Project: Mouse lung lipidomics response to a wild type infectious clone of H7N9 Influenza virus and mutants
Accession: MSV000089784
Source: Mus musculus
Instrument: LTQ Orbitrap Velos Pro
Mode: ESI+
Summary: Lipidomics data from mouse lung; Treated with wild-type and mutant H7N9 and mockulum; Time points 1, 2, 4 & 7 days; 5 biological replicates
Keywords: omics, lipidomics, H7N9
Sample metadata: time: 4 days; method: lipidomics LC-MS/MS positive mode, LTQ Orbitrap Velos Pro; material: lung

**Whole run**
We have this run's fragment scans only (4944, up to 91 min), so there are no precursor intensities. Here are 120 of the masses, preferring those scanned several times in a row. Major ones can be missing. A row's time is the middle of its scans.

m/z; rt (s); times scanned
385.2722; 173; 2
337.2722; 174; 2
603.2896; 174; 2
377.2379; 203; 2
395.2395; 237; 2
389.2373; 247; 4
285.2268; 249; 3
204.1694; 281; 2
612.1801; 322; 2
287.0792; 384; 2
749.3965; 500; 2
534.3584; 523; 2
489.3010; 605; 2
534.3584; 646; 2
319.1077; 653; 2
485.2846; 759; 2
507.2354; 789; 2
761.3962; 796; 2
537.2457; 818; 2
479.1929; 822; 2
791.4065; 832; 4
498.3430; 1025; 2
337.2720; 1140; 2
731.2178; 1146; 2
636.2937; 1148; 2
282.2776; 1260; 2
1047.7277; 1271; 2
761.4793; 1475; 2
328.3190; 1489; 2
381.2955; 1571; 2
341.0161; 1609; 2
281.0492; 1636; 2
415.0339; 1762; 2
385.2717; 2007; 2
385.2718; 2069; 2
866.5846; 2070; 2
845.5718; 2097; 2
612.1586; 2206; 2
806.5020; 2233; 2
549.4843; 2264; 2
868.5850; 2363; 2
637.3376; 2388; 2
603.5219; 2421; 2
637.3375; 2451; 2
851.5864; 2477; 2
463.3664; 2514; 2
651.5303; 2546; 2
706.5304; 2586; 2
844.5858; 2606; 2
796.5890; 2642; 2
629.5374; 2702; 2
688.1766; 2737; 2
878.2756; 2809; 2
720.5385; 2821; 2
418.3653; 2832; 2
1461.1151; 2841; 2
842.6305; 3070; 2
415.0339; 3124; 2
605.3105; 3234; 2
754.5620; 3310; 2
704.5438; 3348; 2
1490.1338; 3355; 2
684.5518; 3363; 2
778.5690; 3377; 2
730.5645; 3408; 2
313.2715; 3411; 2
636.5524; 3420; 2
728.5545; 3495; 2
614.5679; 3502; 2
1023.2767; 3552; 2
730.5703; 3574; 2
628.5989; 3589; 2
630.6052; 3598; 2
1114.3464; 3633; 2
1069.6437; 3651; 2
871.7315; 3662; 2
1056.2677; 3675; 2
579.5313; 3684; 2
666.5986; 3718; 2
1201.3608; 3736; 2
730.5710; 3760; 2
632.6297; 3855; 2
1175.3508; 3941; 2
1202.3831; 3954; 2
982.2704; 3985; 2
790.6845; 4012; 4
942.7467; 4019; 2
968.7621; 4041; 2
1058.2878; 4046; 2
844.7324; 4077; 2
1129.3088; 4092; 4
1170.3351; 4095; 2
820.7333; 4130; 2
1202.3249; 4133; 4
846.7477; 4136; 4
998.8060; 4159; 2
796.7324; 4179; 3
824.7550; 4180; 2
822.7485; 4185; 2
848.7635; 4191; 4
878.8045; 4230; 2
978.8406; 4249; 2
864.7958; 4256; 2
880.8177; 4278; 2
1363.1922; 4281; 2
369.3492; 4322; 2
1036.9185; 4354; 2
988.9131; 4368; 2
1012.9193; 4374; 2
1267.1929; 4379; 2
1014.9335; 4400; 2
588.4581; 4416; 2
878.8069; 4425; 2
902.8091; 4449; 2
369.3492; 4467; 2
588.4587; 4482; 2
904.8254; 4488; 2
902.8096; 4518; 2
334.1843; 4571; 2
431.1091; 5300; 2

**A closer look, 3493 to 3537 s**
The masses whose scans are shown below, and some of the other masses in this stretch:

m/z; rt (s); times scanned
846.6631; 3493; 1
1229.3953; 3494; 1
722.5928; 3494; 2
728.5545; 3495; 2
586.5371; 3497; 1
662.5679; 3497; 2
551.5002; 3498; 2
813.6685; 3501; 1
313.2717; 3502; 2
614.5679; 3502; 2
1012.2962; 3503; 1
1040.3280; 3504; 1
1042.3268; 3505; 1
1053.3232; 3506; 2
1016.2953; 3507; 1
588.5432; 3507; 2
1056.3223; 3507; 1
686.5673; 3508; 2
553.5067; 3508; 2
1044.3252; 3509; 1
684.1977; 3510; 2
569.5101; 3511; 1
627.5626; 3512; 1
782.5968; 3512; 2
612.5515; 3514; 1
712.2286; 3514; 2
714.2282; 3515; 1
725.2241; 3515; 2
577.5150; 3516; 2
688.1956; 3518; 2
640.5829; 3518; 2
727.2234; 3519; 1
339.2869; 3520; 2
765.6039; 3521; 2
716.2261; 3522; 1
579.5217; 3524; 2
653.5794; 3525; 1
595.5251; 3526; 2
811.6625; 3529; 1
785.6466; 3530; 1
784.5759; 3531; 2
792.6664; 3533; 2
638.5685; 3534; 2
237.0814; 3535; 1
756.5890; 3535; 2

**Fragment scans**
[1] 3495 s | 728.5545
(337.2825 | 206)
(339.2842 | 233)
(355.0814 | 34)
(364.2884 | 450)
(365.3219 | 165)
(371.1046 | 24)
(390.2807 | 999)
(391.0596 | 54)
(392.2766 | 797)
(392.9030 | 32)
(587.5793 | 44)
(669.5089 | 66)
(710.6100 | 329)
Composition C41H79NO7P+; not identified further. A better scan would help confirm this.

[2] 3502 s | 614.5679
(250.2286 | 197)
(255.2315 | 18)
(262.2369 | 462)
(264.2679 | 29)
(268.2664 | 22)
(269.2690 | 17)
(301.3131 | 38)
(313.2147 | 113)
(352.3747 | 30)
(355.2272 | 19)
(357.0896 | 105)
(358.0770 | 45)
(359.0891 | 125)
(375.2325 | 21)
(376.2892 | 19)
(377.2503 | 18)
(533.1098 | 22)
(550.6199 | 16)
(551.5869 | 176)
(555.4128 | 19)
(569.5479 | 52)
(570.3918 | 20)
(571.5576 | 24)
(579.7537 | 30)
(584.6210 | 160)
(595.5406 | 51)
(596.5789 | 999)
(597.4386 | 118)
Best ion formula, uncertain: C37H76NO5+. Much of the strong signal is not assigned to this ion.

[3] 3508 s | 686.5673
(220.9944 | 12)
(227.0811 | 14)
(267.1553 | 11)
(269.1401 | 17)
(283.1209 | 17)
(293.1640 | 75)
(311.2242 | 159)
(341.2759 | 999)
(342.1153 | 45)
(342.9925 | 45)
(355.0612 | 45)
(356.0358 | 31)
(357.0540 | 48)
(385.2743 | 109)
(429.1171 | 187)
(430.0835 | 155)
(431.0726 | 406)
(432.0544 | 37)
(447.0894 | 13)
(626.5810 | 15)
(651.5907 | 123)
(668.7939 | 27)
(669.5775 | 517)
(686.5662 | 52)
Composition C43H76NO5+; not identified further. A better scan would help confirm this. Much of the strong signal is not assigned to this ion.

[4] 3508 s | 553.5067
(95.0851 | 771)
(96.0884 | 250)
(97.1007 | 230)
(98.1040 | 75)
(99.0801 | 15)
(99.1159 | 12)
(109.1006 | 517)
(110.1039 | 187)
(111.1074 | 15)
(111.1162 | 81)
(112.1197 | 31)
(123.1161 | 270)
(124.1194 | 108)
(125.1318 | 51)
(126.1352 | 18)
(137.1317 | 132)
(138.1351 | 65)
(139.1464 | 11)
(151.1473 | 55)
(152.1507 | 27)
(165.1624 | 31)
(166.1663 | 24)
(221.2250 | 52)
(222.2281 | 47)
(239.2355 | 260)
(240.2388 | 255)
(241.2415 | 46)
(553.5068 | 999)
By mass alone: 151.1473 C11H19+, 137.1317 C10H17+, 125.1318 C9H17+, 123.1161 C9H15+, 111.1162 C8H15+, 109.1006 C8H13+, 97.1007 C7H13+, 95.0851 C7H11+. Formula: undetermined. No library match.

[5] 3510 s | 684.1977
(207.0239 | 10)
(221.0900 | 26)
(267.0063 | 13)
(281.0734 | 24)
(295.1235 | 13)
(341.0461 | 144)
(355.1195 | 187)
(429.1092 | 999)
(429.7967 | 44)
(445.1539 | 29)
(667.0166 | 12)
Likely siloxane background ion. A better scan would help confirm this.

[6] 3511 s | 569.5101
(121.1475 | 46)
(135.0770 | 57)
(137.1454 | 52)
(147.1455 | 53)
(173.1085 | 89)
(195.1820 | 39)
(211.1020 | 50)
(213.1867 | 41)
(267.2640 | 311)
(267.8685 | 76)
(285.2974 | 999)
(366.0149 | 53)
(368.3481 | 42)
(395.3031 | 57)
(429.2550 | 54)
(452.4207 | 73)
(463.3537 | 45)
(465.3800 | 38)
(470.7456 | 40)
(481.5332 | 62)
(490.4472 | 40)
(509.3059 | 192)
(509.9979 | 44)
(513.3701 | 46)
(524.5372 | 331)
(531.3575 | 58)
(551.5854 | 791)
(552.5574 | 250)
Best ion formula, uncertain: C35H69O5+. Much of the strong signal is not assigned to this ion.

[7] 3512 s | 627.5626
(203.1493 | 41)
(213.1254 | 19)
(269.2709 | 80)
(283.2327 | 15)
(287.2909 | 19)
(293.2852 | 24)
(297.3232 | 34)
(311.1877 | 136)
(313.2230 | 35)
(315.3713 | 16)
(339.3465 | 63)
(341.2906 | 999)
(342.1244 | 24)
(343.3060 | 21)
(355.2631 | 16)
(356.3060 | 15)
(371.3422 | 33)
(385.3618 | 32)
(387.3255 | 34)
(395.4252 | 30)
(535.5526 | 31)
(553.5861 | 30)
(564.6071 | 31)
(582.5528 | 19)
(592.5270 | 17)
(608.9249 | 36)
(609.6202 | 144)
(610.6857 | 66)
Ranked ion formulas (unconfirmed): C37H75N2O5+, score 0.08. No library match.

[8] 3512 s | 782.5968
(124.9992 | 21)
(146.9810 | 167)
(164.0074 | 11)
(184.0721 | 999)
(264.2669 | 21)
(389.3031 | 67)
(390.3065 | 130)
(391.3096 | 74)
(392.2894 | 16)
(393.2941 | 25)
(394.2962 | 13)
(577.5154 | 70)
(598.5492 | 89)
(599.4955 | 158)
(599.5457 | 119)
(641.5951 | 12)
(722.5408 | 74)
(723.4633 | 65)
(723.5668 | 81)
Best ion formula, uncertain: C45H85NO7P+. A better scan would help confirm this.
Peak formulas, by exact mass: 184.0721 C5H15NO4P+; 389.3031 C25H41O3+; 577.5154 C37H69O4+; 723.5668 C43H80O6P+ (C2H5NO lost)

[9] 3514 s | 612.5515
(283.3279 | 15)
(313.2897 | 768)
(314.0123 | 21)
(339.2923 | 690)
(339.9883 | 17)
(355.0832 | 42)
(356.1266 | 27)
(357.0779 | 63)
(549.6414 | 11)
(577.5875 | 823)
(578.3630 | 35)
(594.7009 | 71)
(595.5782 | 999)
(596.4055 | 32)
Best ion formula, uncertain: C37H74NO5+. A better scan would help confirm this. Much of the strong signal is not assigned to this ion.

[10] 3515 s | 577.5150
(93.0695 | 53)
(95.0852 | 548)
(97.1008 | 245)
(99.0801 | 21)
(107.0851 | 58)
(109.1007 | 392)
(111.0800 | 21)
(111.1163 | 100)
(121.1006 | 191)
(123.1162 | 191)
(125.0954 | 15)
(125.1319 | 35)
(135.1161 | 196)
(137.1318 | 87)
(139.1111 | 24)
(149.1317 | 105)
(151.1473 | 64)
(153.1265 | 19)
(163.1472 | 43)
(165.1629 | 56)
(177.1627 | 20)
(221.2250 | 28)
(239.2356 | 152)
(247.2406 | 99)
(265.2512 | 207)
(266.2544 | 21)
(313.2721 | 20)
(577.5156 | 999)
Composition C37H69O4+; not identified further. Class: Glycerolipids.
Peak formulas, by exact mass: 93.0695 C7H9+; 95.0852 C7H11+; 97.1008 C7H13+; 107.0851 C8H11+; 109.1007 C8H13+; 111.1163 C8H15+; 121.1006 C9H13+; 123.1162 C9H15+; 125.1319 C9H17+; 135.1161 C10H15+; 137.1318 C10H17+; 139.1111 C9H15O+; 149.1317 C11H17+; 151.1473 C11H19+; 163.1472 C12H19+; 165.1629 C12H21+; 221.2250 C16H29+; 239.2356 C16H31O+; 247.2406 C18H31+; 265.2512 C18H33O+; 577.5156 precursor

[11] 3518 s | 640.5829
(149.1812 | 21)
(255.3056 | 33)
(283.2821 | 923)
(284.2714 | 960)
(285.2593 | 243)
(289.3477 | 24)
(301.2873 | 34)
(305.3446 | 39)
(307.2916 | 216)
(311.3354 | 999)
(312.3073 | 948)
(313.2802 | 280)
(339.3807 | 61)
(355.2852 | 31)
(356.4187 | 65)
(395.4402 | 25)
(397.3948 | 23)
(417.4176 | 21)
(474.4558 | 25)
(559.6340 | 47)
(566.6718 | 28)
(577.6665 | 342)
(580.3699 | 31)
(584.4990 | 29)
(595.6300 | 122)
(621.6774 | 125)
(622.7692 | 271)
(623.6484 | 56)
Best ion formula, uncertain: C39H78NO5+. Much of the strong signal is not assigned to this ion.

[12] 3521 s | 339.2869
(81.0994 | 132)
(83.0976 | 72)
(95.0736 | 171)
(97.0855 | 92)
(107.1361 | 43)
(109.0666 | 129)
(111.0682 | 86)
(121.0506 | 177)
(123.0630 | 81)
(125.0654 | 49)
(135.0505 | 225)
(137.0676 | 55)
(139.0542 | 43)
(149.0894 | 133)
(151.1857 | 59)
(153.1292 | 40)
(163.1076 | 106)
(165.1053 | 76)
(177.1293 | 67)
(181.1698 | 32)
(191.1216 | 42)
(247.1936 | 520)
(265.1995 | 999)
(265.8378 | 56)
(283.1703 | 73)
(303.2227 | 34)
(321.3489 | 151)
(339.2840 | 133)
Composition C21H39O3+; not identified further. A better scan would help confirm this. Much of the strong signal is not assigned to this ion.

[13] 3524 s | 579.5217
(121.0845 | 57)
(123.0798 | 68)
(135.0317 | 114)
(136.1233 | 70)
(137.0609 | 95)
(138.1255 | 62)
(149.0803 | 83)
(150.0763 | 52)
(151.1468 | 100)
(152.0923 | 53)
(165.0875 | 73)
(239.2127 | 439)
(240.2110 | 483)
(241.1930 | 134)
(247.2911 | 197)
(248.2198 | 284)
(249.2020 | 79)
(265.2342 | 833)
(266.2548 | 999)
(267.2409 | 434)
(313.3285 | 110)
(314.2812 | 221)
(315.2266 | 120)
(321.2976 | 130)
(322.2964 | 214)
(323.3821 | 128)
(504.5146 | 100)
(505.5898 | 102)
By mass alone: 152.0923 C6H10N5+, 151.1468 C11H19+, 149.0803 C6H13O4+, 123.0798 C8H11O+. Formula: undetermined. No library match.

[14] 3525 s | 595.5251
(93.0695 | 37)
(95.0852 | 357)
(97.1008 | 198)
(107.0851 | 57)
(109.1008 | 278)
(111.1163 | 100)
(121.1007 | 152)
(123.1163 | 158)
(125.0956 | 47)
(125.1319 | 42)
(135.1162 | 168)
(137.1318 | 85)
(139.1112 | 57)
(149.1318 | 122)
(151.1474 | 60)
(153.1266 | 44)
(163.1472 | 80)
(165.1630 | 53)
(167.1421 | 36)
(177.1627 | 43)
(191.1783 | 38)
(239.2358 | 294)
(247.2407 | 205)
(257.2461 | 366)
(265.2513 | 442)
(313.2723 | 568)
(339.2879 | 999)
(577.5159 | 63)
C37H71O5+; most likely C37H70O5 as [M+H]+. No structure assigned. Class: Glycerolipids.
Peak formulas, by exact mass: 95.0852 C7H11+; 97.1008 C7H13+; 107.0851 C8H11+; 109.1008 C8H13+; 111.1163 C8H15+; 121.1007 C9H13+; 123.1163 C9H15+; 125.0956 C8H13O+; 125.1319 C9H17+; 135.1162 C10H15+; 137.1318 C10H17+; 139.1112 C9H15O+; 149.1318 C11H17+; 151.1474 C11H19+; 153.1266 C10H17O+; 163.1472 C12H19+; 165.1630 C12H21+; 177.1627 C13H21+; 239.2358 C16H31O+; 247.2407 C18H31+; 257.2461 C16H33O2+; 265.2513 C18H33O+; 313.2723 C19H37O3+; 339.2879 C21H39O3+; 577.5159 C37H69O4+ (H2O lost)

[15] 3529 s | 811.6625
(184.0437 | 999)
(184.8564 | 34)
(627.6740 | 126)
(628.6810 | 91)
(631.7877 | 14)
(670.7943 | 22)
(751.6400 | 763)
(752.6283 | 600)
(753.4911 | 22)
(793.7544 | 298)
Probably SM 42:3;O2, C47H91N2O6P, as [M+H]+. A better scan would help confirm this.
Peak formulas, by exact mass: 752.6283 C45H87NO5P+ (C2H5NO lost)

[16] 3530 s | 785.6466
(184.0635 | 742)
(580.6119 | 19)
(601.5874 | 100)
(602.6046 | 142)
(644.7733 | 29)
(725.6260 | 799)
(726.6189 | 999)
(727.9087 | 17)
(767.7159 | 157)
Best ion formula, uncertain: C45H90N2O6P+. A better scan would help confirm this.
Peak formulas, by exact mass: 601.5874 C41H77O2+; 725.6260 C43H86N2O4P+ (C2H4O2 lost)

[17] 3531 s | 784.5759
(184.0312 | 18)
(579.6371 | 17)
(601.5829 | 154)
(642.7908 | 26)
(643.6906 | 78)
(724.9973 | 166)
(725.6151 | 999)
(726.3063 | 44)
Best ion formula, uncertain: C44H83NO8P+.

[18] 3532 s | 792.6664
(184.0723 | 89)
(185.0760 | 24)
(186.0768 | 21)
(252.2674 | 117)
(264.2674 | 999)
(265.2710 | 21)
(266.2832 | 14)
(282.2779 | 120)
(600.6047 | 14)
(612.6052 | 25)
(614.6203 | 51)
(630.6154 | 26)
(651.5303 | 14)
Tentatively the lipid HexCer 42:2;O2 (C48H91NO8, [M+H-H2O]+).
Peak formulas, by exact mass: 252.2674 C17H34N+; 264.2674 C18H34N+; 282.2779 C18H36NO+; 614.6203 C42H80NO+

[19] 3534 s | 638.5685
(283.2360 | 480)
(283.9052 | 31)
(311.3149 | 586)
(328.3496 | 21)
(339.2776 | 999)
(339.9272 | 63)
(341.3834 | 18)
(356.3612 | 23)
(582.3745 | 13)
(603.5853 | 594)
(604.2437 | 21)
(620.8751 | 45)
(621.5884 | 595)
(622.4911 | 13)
Composition C39H76NO5+; not identified further. A better scan would help confirm this. Much of the strong signal is not assigned to this ion.

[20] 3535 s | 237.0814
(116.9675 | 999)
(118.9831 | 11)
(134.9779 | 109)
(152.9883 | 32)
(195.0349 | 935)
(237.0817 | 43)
Likely inorganic or metal-containing ion.

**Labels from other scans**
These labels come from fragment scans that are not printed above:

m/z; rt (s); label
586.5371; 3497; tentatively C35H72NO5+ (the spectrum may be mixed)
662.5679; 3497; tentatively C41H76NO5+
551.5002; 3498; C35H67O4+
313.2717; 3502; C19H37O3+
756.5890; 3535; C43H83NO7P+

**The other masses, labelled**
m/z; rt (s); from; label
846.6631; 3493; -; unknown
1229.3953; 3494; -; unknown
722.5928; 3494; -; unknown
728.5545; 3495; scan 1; probably C41H79NO7P+
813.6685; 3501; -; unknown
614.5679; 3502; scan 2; tentatively C37H76NO5+ (the spectrum may be mixed)
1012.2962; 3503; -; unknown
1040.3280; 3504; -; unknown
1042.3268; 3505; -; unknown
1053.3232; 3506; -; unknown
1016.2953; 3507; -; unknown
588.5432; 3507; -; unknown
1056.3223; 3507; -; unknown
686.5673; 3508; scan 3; probably C43H76NO5+ (the spectrum may be mixed)
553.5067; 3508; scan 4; unknown
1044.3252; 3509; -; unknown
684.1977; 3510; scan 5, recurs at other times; probably a siloxane background ion (perhaps background, or a peak's tail)
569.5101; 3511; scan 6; tentatively C35H69O5+ (the spectrum may be mixed)
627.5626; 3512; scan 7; unknown
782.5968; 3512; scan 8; tentatively C45H85NO7P+
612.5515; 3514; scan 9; tentatively C37H74NO5+ (the spectrum may be mixed)
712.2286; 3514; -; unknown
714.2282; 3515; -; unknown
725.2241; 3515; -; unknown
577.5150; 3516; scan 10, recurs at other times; C37H69O4+ (perhaps background, or a peak's tail)
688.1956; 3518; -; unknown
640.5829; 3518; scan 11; tentatively C39H78NO5+ (the spectrum may be mixed)
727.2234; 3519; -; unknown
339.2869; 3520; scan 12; probably C21H39O3+ (the spectrum may be mixed)
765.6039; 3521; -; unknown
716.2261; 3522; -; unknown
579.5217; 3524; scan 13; unknown
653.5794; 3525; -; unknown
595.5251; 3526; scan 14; probably C37H70O5 [M+H]+
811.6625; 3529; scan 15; likely SM 42:3;O2, C47H91N2O6P [M+H]+
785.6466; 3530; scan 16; tentatively C45H90N2O6P+
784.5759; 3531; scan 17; tentatively C44H83NO8P+
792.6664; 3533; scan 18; tentatively HexCer 42:2;O2, C48H91NO8 [M+H-H2O]+
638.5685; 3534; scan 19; probably C39H76NO5+ (the spectrum may be mixed)
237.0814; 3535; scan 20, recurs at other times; probably an inorganic or metal-containing ion (perhaps background, or a peak's tail)